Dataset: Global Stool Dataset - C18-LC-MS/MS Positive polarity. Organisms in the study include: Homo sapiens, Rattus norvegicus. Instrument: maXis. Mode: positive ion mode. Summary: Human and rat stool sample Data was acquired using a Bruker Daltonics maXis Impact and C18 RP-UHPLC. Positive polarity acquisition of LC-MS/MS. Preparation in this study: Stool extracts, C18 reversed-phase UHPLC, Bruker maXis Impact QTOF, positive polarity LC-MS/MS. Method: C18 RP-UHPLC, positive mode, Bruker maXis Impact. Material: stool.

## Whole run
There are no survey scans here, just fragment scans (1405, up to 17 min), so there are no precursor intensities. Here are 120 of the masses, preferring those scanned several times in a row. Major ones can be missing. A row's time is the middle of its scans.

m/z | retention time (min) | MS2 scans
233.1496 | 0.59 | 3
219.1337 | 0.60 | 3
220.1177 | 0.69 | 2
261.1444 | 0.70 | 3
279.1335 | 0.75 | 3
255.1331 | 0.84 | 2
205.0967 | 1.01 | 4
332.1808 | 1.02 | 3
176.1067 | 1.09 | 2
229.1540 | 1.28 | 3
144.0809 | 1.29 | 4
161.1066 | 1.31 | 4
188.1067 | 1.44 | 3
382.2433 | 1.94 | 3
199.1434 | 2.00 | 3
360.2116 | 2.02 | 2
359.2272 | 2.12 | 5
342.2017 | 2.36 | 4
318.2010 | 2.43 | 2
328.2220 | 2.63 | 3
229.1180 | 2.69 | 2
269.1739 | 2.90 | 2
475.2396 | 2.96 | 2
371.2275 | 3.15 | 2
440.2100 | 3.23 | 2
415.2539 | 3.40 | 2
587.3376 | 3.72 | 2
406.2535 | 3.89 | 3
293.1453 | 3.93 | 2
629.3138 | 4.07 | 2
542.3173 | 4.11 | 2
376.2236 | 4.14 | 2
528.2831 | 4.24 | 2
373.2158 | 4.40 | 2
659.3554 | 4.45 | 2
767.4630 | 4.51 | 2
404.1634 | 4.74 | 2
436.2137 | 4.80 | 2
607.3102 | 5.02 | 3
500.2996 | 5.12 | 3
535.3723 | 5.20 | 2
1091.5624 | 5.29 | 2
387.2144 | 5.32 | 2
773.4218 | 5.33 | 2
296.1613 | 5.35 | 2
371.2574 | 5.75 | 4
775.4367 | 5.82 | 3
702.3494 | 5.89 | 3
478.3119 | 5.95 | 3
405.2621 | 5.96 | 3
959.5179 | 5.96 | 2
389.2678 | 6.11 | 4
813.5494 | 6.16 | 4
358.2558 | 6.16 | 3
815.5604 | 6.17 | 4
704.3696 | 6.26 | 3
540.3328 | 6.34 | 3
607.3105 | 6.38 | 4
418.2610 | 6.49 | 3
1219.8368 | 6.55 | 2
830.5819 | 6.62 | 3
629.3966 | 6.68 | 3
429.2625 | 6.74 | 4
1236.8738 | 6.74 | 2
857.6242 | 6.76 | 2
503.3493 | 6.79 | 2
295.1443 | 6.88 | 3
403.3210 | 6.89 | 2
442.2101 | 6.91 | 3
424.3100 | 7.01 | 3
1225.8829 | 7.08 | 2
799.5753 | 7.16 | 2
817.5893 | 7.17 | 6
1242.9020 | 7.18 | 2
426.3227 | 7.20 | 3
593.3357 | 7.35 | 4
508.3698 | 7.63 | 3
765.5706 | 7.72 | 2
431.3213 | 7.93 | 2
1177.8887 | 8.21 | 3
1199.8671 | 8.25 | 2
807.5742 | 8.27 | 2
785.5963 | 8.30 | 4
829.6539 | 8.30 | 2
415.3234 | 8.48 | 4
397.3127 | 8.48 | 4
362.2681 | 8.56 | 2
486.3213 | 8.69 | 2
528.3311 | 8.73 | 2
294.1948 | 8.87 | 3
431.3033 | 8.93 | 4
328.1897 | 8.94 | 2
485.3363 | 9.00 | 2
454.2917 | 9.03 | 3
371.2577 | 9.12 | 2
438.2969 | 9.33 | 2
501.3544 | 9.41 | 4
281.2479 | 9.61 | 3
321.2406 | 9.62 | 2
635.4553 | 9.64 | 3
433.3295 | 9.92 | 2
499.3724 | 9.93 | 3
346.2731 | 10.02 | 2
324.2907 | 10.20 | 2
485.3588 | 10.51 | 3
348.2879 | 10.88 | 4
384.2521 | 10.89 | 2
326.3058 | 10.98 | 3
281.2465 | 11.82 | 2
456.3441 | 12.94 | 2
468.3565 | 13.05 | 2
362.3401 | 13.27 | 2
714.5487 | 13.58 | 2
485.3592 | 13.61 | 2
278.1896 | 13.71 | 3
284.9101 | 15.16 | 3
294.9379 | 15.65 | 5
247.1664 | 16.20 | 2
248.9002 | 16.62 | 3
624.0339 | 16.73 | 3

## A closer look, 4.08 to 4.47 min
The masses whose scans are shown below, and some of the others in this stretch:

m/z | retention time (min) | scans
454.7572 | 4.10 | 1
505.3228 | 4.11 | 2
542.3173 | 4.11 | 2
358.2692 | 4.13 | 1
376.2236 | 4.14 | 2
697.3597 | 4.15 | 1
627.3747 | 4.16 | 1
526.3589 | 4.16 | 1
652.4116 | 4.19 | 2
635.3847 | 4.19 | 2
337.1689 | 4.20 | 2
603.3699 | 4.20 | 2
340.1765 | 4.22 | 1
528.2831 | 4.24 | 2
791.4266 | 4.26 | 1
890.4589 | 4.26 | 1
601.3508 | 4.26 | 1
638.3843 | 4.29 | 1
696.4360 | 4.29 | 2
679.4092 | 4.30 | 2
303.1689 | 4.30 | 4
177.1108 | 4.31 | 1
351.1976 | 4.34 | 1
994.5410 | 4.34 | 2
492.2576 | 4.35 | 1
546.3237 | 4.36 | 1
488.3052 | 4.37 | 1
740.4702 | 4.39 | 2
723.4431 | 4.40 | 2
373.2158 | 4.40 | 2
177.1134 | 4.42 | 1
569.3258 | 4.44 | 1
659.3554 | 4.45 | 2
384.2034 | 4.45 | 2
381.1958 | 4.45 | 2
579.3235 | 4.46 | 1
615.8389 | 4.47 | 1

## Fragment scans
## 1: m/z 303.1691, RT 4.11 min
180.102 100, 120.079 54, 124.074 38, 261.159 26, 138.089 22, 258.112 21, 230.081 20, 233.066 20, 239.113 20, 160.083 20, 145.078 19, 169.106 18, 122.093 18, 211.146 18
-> Ion C17H23N2O3+, likely [M+H]+ of C17H22N2O3; structure open. A better scan would help confirm this.
Peak formulas, by exact mass:
- 120.079: C8H10N+ (loss of C9H13NO3)
- 124.074: C7H10NO+ (loss of C10H13NO2)
- 138.089: C8H12NO+ (loss of C9H11NO2)
- 180.102: C10H14NO2+ (loss of C7H9NO)
- 230.081: C13H12NO3+ (loss of C4H11N)
- 258.112: C15H16NO3+ (loss of C2H7N)
- 261.159: C15H21N2O2+ (loss of C2H2O)

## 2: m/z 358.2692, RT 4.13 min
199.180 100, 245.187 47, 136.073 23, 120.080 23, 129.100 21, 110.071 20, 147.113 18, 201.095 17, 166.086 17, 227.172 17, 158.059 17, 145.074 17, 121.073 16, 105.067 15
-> Ion formula probably C18H36N3O4+. A better scan would help confirm this.
Possible structures for C18H35N3O4 [M+H]+ (probability):
- Leu-leu-leu, CC(C)CC(N)C(=O)NC(CC(C)C)C(=O)NC(CC(C)C)C(=O)O, p=0.18
- Leu-Ile-Ile, CCC(C)C(NC(=O)C(NC(=O)C(N)CC(C)C)C(C)CC)C(=O)O, p=0.13
- Ile-Ile-Ile, CCC(C)C(N)C(=O)NC(C(=O)NC(C(=O)O)C(C)CC)C(C)CC, p=0.08
- Leu-Leu-Ile, CCC(C)C(NC(=O)C(CC(C)C)NC(=O)C(N)CC(C)C)C(=O)O, p=0.06
- Ile-Leu-Leu, CCC(C)C(N)C(=O)NC(CC(C)C)C(=O)NC(CC(C)C)C(=O)O, p=0.03
- not listed, p=0.52
Peak formulas, by exact mass:
- 105.067: C3H9N2O2+
- 110.071: C5H8N3+
- 120.080: C8H10N+
- 129.100: C6H13N2O+
- 145.074: C9H9N2+
- 147.113: C6H15N2O2+
- 158.059: C10H8NO+
- 166.086: C9H12NO2+
- 199.180: C11H23N2O+ (loss of C7H13NO3)
- 227.172: C12H23N2O2+ (loss of C6H13NO2)

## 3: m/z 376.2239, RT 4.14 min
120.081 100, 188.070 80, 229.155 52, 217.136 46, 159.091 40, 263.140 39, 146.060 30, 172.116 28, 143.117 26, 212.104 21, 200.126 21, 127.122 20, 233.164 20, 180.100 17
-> Ion C20H30N3O4+, likely [M+H]+ of C20H29N3O4; structure open. A better scan would help confirm this.
Possible structures for C20H29N3O4 [M+H]+ (probability):
- Phe-Pro-Ile, CCC(C)C(NC(=O)C1CCCN1C(=O)C(N)Cc1ccccc1)C(=O)O, p=0.16
- CC(C)C(NC(=O)C1CCN(C(=O)C(N)Cc2ccccc2)CC1)C(=O)O, p=0.08
- not listed, p=0.76
Peak formulas, by exact mass:
- 120.081: C8H10N+
- 127.122: C7H15N2+
- 143.117: C7H15N2O+
- 146.060: C9H8NO+
- 159.091: C10H11N2+
- 180.100: C10H14NO2+ (loss of C10H16N2O2)
- 188.070: C11H10NO2+ (loss of C9H20N2O2)
- 200.126: C10H18NO3+ (loss of C10H12N2O)
- 229.155: C11H21N2O3+ (loss of C9H9NO)
- 233.164: C14H21N2O+ (loss of C6H9NO3)

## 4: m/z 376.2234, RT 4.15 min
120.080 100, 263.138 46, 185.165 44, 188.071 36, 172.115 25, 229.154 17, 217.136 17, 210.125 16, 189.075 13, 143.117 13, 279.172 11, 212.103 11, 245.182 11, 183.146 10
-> Ion formula probably C20H30N3O4+. A better scan would help confirm this.
Possible structures for C20H29N3O4 [M+H]+ (probability):
- Phe-Pro-Ile, CCC(C)C(NC(=O)C1CCCN1C(=O)C(N)Cc1ccccc1)C(=O)O, p=0.13
- CC(C)C(NC(=O)C1CCN(C(=O)C(N)Cc2ccccc2)CC1)C(=O)O, p=0.11
- Leu-Phe-Pro, CC(C)CC(N)C(=O)NC(Cc1ccccc1)C(=O)N1CCCC1C(=O)O, p=0.03
- not listed, p=0.73
Peak formulas, by exact mass:
- 120.080: C8H10N+
- 143.117: C7H15N2O+
- 183.146: C10H19N2O+ (loss of C10H11NO3)
- 185.165: C10H21N2O+ (loss of C10H9NO3)
- 188.071: C11H10NO2+ (loss of C9H20N2O2)
- 212.103: C9H14N3O3+ (loss of C11H16O)
- 229.154: C11H21N2O3+ (loss of C9H9NO)
- 263.138: C14H19N2O3+ (loss of C6H11NO)

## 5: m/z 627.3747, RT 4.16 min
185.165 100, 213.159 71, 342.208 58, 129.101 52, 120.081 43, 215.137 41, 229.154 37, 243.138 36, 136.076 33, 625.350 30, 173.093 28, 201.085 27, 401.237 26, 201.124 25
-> Ion formula probably C29H51N6O9+. The call may need more than this one scan.
Possible structures for C29H50N6O9 [M+H]+ (probability):
- CCC(C)C(NC(=O)C1CCCN1C(=O)C(N)C(C)C)C(=O)NC(C(=O)N1CCCC1C(=O)NC(C(=O)O)C(C)O)C(C)O, p=0.13
- not listed, p=0.87
Peak formulas, by exact mass:
- 120.081: C8H10N+
- 129.101: C6H13N2O+
- 136.076: C8H10NO+
- 173.093: C7H13N2O3+
- 185.165: C10H21N2O+
- 201.124: C9H17N2O3+
- 213.159: C11H21N2O2+
- 215.137: C10H19N2O3+
- 229.154: C11H21N2O3+

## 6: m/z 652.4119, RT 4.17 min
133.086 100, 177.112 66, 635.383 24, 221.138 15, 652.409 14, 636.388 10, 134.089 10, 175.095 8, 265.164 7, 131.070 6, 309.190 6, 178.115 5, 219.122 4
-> [M+NH4]+ of C28H58O15, probably HO-PEG14-OH, OCCOCCOCCOCCOCCOCCOCCOCCOCCOCCOCCOCCOCCOCCO. Class: Organooxygen compounds.
Possible structures for C28H58O15 [M+NH4]+ (probability):
- HO-PEG14-OH, OCCOCCOCCOCCOCCOCCOCCOCCOCCOCCOCCOCCOCCOCCO, p=0.84
- not listed, p=0.16
Peak formulas, by exact mass:
- 131.070: C6H11O3+
- 133.086: C6H13O3+ (piece *CCOCCOCCO)
- 175.095: C8H15O4+
- 177.112: C8H17O4+ (piece *CCOCCOCCOCCO)
- 219.122: C10H19O5+
- 221.138: C10H21O5+ (piece *CCOCCOCCOCCOCCO)
- 265.164: C12H25O6+ (piece *CCOCCOCCOCCOCCOCCO)
- 309.190: C14H29O7+ (piece *CCOCCOCCOCCOCCOCCOCCO)
- 635.383: C28H59O15+ (loss of NH3)
- 652.409: C28H62NO15+ (precursor)

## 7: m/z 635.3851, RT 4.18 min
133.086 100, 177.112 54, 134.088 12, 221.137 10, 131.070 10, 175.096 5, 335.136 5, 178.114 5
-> Elutes with scan 6, and together they fit one molecule, C28H58O15, as [M+NH4]+ there and [M+H]+ here. [M+H]+ of C28H58O15; best candidate, uncertain: HO-PEG14-OH, OCCOCCOCCOCCOCCOCCOCCOCCOCCOCCOCCOCCOCCOCCO.
Possible structures for C28H58O15 [M+H]+ (probability):
- HO-PEG14-OH, OCCOCCOCCOCCOCCOCCOCCOCCOCCOCCOCCOCCOCCOCCO, p=0.57
- not listed, p=0.43
Peak formulas, by exact mass:
- 131.070: C6H11O3+
- 133.086: C6H13O3+
- 175.096: C8H15O4+
- 177.112: C8H17O4+
- 221.137: C10H21O5+
- 335.136: C14H23O9+

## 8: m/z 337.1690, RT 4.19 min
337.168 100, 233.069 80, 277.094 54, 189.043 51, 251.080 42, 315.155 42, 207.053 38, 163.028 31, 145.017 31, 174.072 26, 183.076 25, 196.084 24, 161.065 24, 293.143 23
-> Probably not a sample metabolite as such: calcium adduct ion, CaC17H29O4+.

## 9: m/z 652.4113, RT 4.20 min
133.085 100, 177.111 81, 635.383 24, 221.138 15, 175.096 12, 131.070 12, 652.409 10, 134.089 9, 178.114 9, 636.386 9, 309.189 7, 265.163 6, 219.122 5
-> [M+NH4]+ of C28H58O15; best candidate, uncertain: HO-PEG14-OH, OCCOCCOCCOCCOCCOCCOCCOCCOCCOCCOCCOCCOCCOCCO. Class: Organooxygen compounds.
Possible structures for C28H58O15 [M+NH4]+ (probability):
- HO-PEG14-OH, OCCOCCOCCOCCOCCOCCOCCOCCOCCOCCOCCOCCOCCOCCO, p=0.52
- not listed, p=0.48
Peak formulas, by exact mass:
- 131.070: C6H11O3+
- 133.085: C6H13O3+
- 175.096: C8H15O4+
- 177.111: C8H17O4+
- 219.122: C10H19O5+
- 221.138: C10H21O5+
- 265.163: C12H25O6+
- 309.189: C14H29O7+
- 635.383: C28H59O15+ (loss of NH3)
- 652.409: C28H62NO15+ (precursor)

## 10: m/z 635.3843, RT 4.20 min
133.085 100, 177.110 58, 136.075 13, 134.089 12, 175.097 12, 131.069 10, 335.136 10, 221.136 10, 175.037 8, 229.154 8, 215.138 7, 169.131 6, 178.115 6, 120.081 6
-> Comes out with scan 6, and together they fit one molecule, C28H58O15, as [M+NH4]+ there and [M+H]+ here. [M+H]+ of C28H58O15, probably HO-PEG14-OH, OCCOCCOCCOCCOCCOCCOCCOCCOCCOCCOCCOCCOCCOCCO. Class: Organooxygen compounds.
Possible structures for C28H58O15 [M+H]+ (probability):
- HO-PEG14-OH, OCCOCCOCCOCCOCCOCCOCCOCCOCCOCCOCCOCCOCCOCCO, p=0.85
- COC(COCCO)COCC(COCC(COCC(COCC(COCC(COCCO)OC)OC)OC)OC)OC, p=0.04
- not listed, p=0.11
Peak formulas, by exact mass:
- 131.069: C6H11O3+
- 133.085: C6H13O3+ (piece *CCOCCOCCO)
- 175.037: C10H7O3+
- 175.097: C8H15O4+
- 177.110: C8H17O4+ (piece *CCOCCOCCOCCO)
- 221.136: C10H21O5+ (piece *CCOCCOCCOCCOCCO)
- 335.136: C14H23O9+

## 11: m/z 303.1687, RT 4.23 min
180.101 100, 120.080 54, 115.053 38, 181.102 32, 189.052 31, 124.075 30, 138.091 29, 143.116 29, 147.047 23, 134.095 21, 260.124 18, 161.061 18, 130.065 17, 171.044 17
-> Ion C17H23N2O3+, likely [M+H]+ of C17H22N2O3; structure open. A better scan would help confirm this.
Peak formulas, by exact mass:
- 115.053: C9H7+ (loss of C8H16N2O3)
- 120.080: C8H10N+ (loss of C9H13NO3)
- 124.075: C7H10NO+ (loss of C10H13NO2)
- 130.065: C9H8N+ (loss of C8H15NO3)
- 134.095: C9H12N+ (loss of C8H11NO3)
- 138.091: C8H12NO+ (loss of C9H11NO2)
- 143.116: C7H15N2O+ (loss of C10H8O2)
- 161.061: C10H9O2+ (loss of C7H14N2O)
- 171.044: C11H7O2+ (loss of C6H16N2O)
- 180.101: C10H14NO2+ (loss of C7H9NO)
- 189.052: C11H9O3+ (loss of C6H14N2)

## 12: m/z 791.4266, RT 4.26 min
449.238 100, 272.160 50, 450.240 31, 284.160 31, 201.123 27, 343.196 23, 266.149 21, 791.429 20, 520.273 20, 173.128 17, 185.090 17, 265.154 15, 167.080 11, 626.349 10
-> Tentatively CC(NC(=O)C(NC(=O)C(N)C(C)O)C(C)C)C(=O)NC(C)C(=O)N1CCCC1C(=O)NC(CO)C(=O)NC(C(=O)NC(Cc1ccccc1)C(=O)O)C(C)C or a related isomer (C37H58N8O11, [M+H]+). Class: Polypeptides.
Possible structures for C37H58N8O11 [M+H]+ (probability):
- CC(NC(=O)C(NC(=O)C(N)C(C)O)C(C)C)C(=O)NC(C)C(=O)N1CCCC1C(=O)NC(CO)C(=O)NC(C(=O)NC(Cc1ccccc1)C(=O)O)C(C)C, p=0.39
- not listed, p=0.61
Peak formulas, by exact mass:
- 167.080: C8H11N2O2+
- 173.128: C8H17N2O2+
- 201.123: C9H17N2O3+
- 266.149: C13H20N3O3+
- 791.429: C37H59N8O11+ (precursor)

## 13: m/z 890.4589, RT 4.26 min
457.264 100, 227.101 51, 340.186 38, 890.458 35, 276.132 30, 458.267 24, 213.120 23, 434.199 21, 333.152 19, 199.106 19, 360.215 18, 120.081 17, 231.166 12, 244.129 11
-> Ion C41H64N9O13+, likely [M+H]+ of C41H63N9O13; structure open.
Peak formulas, by exact mass:
- 120.081: C8H10N+
- 890.458: C41H64N9O13+ (precursor)

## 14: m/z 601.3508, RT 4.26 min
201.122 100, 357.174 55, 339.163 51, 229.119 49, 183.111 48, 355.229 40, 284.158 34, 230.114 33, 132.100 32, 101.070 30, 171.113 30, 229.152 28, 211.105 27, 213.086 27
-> Ion C27H49N6O9+, likely [M+H]+ of C27H48N6O9; structure open. Class: Carboxylic acids and derivatives. A better scan would help confirm this.
Peak formulas, by exact mass:
- 101.070: C4H9N2O+
- 171.113: C8H15N2O2+
- 201.122: C9H17N2O3+
- 229.152: C11H21N2O3+

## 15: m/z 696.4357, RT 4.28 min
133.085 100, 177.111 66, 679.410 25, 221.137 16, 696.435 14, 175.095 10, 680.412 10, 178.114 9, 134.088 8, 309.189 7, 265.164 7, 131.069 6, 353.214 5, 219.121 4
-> [M+NH4]+ of C30H62O16; best candidate, uncertain: HO-PEG15-OH, OCCOCCOCCOCCOCCOCCOCCOCCOCCOCCOCCOCCOCCOCCOCCO. Class: Organooxygen compounds.
Possible structures for C30H62O16 [M+NH4]+ (probability):
- HO-PEG15-OH, OCCOCCOCCOCCOCCOCCOCCOCCOCCOCCOCCOCCOCCOCCOCCO, p=0.70
- not listed, p=0.30
Peak formulas, by exact mass:
- 131.069: C6H11O3+
- 133.085: C6H13O3+
- 175.095: C8H15O4+
- 177.111: C8H17O4+
- 219.121: C10H19O5+
- 221.137: C10H21O5+
- 265.164: C12H25O6+
- 309.189: C14H29O7+
- 679.410: C30H63O16+ (loss of NH3)
- 696.435: C30H66NO16+ (precursor)

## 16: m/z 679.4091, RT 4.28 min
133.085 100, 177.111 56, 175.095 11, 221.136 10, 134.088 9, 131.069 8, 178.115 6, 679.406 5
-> Appears at about the same time as scan 15, and together they fit one molecule, C30H62O16, as [M+NH4]+ there and [M+H]+ here. [M+H]+ of C30H62O16; best candidate, uncertain: HO-PEG15-OH, OCCOCCOCCOCCOCCOCCOCCOCCOCCOCCOCCOCCOCCOCCOCCO.
Possible structures for C30H62O16 [M+H]+ (probability):
- HO-PEG15-OH, OCCOCCOCCOCCOCCOCCOCCOCCOCCOCCOCCOCCOCCOCCOCCO, p=0.60
- not listed, p=0.40
Peak formulas, by exact mass:
- 131.069: C6H11O3+
- 133.085: C6H13O3+
- 175.095: C8H15O4+
- 177.111: C8H17O4+
- 221.136: C10H21O5+
- 679.406: C30H63O16+ (precursor)

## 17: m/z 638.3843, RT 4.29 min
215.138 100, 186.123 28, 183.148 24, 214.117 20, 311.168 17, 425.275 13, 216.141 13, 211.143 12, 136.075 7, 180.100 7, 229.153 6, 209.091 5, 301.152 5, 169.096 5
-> Ion C30H52N7O8+, likely [M+H]+ of C30H51N7O8; structure open. Class: Polypeptides.
Peak formulas, by exact mass:
- 136.075: C8H10NO+
- 169.096: C8H13N2O2+
- 183.148: C10H19N2O+
- 186.123: C8H16N3O2+
- 209.091: C10H13N2O3+
- 211.143: C11H19N2O2+
- 214.117: C9H16N3O3+
- 215.138: C10H19N2O3+
- 229.153: C11H21N2O3+

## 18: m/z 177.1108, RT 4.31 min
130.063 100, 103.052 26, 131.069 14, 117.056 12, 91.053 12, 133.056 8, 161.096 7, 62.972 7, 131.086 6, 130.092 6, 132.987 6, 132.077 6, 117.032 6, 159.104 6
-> Ion formula probably C8H17O4+. May be an in-source fragment.
Peak formulas, by exact mass:
- 91.053: C7H7+
- 117.056: C5H9O3+ (loss of C3H8O)

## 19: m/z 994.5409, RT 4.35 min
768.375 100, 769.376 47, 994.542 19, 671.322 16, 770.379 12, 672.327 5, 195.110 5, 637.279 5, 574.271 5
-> Ion formula probably C46H76N9O15+.

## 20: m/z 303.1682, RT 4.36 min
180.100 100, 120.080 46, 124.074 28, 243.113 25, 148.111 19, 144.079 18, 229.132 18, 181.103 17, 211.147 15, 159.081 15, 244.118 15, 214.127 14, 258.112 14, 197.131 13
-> Ion formula probably C17H23N2O3+. A better scan would help confirm this.
Peak formulas, by exact mass:
- 120.080: C8H10N+ (loss of C9H13NO3)
- 124.074: C7H10NO+ (loss of C10H13NO2)
- 144.079: C10H10N+ (loss of C7H13NO3)
- 148.111: C10H14N+ (loss of C7H9NO3)
- 159.081: C11H11O+ (loss of C6H12N2O2)
- 180.100: C10H14NO2+ (loss of C7H9NO)
- 197.131: C15H17+ (loss of C2H6N2O3)
- 211.147: C16H19+ (loss of CH4N2O3)
- 229.132: C14H17N2O+ (loss of C3H6O2)
- 243.113: C14H15N2O2+ (loss of C3H8O)
- 258.112: C15H16NO3+ (loss of C2H7N)

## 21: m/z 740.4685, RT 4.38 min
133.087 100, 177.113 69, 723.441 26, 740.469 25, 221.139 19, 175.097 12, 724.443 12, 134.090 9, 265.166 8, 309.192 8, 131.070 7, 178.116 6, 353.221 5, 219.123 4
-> Likely HO-PEG16-OH, OCCOCCOCCOCCOCCOCCOCCOCCOCCOCCOCCOCCOCCOCCOCCOCCO or a close isomer (C32H66O17, [M+NH4]+).
Possible structures for C32H66O17 [M+NH4]+ (probability):
- HO-PEG16-OH, OCCOCCOCCOCCOCCOCCOCCOCCOCCOCCOCCOCCOCCOCCOCCOCCO, p=0.40
- not listed, p=0.60
Peak formulas, by exact mass:
- 131.070: C6H11O3+
- 133.087: C6H13O3+
- 175.097: C8H15O4+
- 177.113: C8H17O4+
- 219.123: C10H19O5+
- 221.139: C10H21O5+
- 265.166: C12H25O6+
- 353.221: C27H29+
- 723.441: C32H67O17+ (loss of NH3)
- 740.469: C32H70NO17+ (precursor)

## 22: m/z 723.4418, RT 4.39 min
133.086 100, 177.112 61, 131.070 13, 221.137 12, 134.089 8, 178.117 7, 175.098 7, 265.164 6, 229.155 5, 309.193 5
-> Elutes with scan 21, and together they fit one molecule, C32H66O17, as [M+NH4]+ there and [M+H]+ here. [M+H]+ of C32H66O17, probably HO-PEG16-OH, OCCOCCOCCOCCOCCOCCOCCOCCOCCOCCOCCOCCOCCOCCOCCOCCO. A better scan would help confirm this.
Possible structures for C32H66O17 [M+H]+ (probability):
- HO-PEG16-OH, OCCOCCOCCOCCOCCOCCOCCOCCOCCOCCOCCOCCOCCOCCOCCOCCO, p=0.79
- not listed, p=0.21
Peak formulas, by exact mass:
- 131.070: C6H11O3+
- 133.086: C6H13O3+ (piece *CCOCCOCCO)
- 177.112: C8H17O4+ (piece *CCOCCOCCOCCO)
- 221.137: C10H21O5+ (piece *CCOCCOCCOCCOCCO)
- 265.164: C12H25O6+ (piece *CCOCCOCCOCCOCCOCCO)
- 309.193: C14H29O7+ (piece *CCOCCOCCOCCOCCOCCOCCO)

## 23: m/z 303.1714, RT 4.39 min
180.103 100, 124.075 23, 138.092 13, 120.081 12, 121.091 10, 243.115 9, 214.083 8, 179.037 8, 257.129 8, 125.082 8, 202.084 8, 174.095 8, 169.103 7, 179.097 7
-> Ion formula probably C17H23N2O3+. A better scan would help confirm this.
Peak formulas, by exact mass:
- 120.081: C8H10N+ (loss of C9H13NO3)
- 124.075: C7H10NO+ (loss of C10H13NO2)
- 138.092: C8H12NO+ (loss of C9H11NO2)
- 180.103: C10H14NO2+ (loss of C7H9NO)
- 202.084: C12H12NO2+ (loss of C5H11NO)
- 214.083: C13H12NO2+ (loss of C4H11NO)
- 243.115: C14H15N2O2+ (loss of C3H8O)
- 257.129: C15H17N2O2+ (loss of C2H6O)

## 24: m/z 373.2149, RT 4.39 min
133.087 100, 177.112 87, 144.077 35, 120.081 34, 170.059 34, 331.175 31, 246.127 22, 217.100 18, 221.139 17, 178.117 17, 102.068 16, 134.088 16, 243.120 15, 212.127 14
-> Ion formula probably C21H29N2O4+. A better scan would help confirm this.
Peak formulas, by exact mass:
- 120.081: C8H10N+
- 170.059: C11H8NO+
- 212.127: C11H18NO3+ (loss of C10H11NO)
- 246.127: C18H16N+

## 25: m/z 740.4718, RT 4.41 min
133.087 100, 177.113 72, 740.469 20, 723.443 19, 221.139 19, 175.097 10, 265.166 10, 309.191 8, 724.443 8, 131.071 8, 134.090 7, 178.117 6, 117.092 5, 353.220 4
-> Likely HO-PEG16-OH, OCCOCCOCCOCCOCCOCCOCCOCCOCCOCCOCCOCCOCCOCCOCCOCCO or a close isomer (C32H66O17, [M+NH4]+).
Possible structures for C32H66O17 [M+NH4]+ (probability):
- HO-PEG16-OH, OCCOCCOCCOCCOCCOCCOCCOCCOCCOCCOCCOCCOCCOCCOCCOCCO, p=0.40
- not listed, p=0.60
Peak formulas, by exact mass:
- 117.092: C6H13O2+
- 131.071: C6H11O3+
- 133.087: C6H13O3+
- 175.097: C8H15O4+
- 177.113: C8H17O4+
- 221.139: C10H21O5+
- 309.191: C14H29O7+
- 723.443: C32H67O17+ (loss of NH3)
- 740.469: C32H70NO17+ (precursor)

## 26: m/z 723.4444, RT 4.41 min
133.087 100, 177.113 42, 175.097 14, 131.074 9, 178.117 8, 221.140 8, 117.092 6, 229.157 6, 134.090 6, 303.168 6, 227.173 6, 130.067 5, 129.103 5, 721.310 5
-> Elutes with scan 21, and the two masses fit one molecule, C32H66O17, as [M+NH4]+ there and [M+H]+ here. Likely HO-PEG16-OH, OCCOCCOCCOCCOCCOCCOCCOCCOCCOCCOCCOCCOCCOCCOCCOCCO or a close isomer (C32H66O17, [M+H]+).
Possible structures for C32H66O17 [M+H]+ (probability):
- HO-PEG16-OH, OCCOCCOCCOCCOCCOCCOCCOCCOCCOCCOCCOCCOCCOCCOCCOCCO, p=0.47
- not listed, p=0.53
Peak formulas, by exact mass:
- 117.092: C6H13O2+
- 133.087: C6H13O3+
- 175.097: C8H15O4+
- 177.113: C8H17O4+
- 221.140: C10H21O5+
- 229.157: C16H21O+

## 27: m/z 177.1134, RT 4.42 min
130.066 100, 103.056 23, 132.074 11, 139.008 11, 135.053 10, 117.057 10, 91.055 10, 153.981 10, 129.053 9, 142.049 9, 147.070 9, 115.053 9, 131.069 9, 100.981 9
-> Ion formula probably C8H17O4+. May be an in-source fragment. Some main peaks are unassigned, so the spectrum may be mixed.

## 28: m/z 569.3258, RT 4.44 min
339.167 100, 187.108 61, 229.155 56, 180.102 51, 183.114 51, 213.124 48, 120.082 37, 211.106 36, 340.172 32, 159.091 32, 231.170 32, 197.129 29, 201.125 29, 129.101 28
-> Ion C26H45N6O8+, likely [M+H]+ of C26H44N6O8; structure open. A better scan would help confirm this.
Peak formulas, by exact mass:
- 120.082: C8H10N+
- 129.101: C6H13N2O+
- 159.091: C10H11N2+
- 180.102: C10H14NO2+
- 183.114: C9H15N2O2+
- 187.108: C8H15N2O3+
- 197.129: C10H17N2O2+
- 211.106: C10H15N2O3+
- 213.124: C10H17N2O3+
- 229.155: C11H21N2O3+
- 231.170: C11H23N2O3+
- 339.167: C15H23N4O5+

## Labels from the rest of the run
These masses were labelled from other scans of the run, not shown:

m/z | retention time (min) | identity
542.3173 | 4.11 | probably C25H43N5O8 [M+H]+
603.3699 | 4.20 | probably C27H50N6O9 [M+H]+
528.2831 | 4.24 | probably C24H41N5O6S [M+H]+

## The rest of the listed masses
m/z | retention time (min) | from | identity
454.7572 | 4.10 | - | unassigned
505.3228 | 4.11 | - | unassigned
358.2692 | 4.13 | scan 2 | tentatively C18H36N3O4+
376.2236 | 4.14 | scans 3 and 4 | probably C20H29N3O4 [M+H]+
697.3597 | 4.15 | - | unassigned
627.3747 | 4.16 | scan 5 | tentatively C29H51N6O9+
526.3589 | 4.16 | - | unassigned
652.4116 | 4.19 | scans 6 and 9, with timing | probably [M+NH4]+ of the molecule that gives 635.3847 (likely HO-PEG14-OH), usually a lab contaminant
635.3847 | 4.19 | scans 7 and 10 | likely HO-PEG14-OH, C28H58O15 [M+H]+, usually a lab contaminant
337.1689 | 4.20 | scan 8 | probably a calcium adduct ion
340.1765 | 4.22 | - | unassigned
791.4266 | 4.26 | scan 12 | tentatively CC(NC(=O)C(NC(=O)C(N)C(C)O)C(C)C)C(=O)NC(C)C(=O)N1CCCC1C(=O)NC(CO)C(=O)NC(C(=O)NC(Cc1ccccc1)C(=O)O)C(C)C or an isomer, C37H58N8O11 [M+H]+
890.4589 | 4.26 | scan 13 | probably C41H63N9O13 [M+H]+
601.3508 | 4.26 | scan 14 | probably C27H48N6O9 [M+H]+
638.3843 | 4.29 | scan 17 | probably C30H51N7O8 [M+H]+
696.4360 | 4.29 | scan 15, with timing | probably [M+NH4]+ of the molecule that gives 679.4092 (tentatively HO-PEG15-OH), usually a lab contaminant
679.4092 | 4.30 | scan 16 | tentatively HO-PEG15-OH, C30H62O16 [M+H]+, usually a lab contaminant
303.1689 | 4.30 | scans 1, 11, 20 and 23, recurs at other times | probably C17H22N2O3 [M+H]+ (perhaps background, or a peak's tail)
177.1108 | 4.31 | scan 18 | tentatively C8H17O4+
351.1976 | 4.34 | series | likely an ethoxylated polymer, one of a series 44.026 Da apart in neutral mass
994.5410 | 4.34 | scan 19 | tentatively C46H76N9O15+
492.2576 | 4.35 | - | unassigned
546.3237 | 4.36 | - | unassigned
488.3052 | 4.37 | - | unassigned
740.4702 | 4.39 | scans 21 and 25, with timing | probably [M+NH4]+ of the molecule that gives 723.4431 (likely HO-PEG16-OH), usually a lab contaminant
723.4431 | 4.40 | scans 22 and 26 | likely HO-PEG16-OH, C32H66O17 [M+H]+, usually a lab contaminant
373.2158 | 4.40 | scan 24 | tentatively C21H29N2O4+
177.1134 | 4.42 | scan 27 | tentatively C8H17O4+ (the spectrum may be mixed)
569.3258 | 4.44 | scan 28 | probably C26H44N6O8 [M+H]+
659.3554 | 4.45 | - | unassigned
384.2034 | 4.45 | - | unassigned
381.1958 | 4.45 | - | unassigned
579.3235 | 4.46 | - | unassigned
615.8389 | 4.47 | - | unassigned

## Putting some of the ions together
- At 4.19 min, 2 masses probably come from one molecule, likely HO-PEG14-OH (C28H58O15), usually a lab contaminant: 635.3847 [M+H]+ and 652.4116 [M+NH4]+.
- At 4.30 min, 2 masses probably come from one molecule, tentatively HO-PEG15-OH (C30H62O16), usually a lab contaminant: 679.4092 [M+H]+ and 696.4360 [M+NH4]+.
- At 4.40 min, 2 masses probably come from one molecule, likely HO-PEG16-OH (C32H66O17), usually a lab contaminant: 723.4431 [M+H]+ and 740.4702 [M+NH4]+.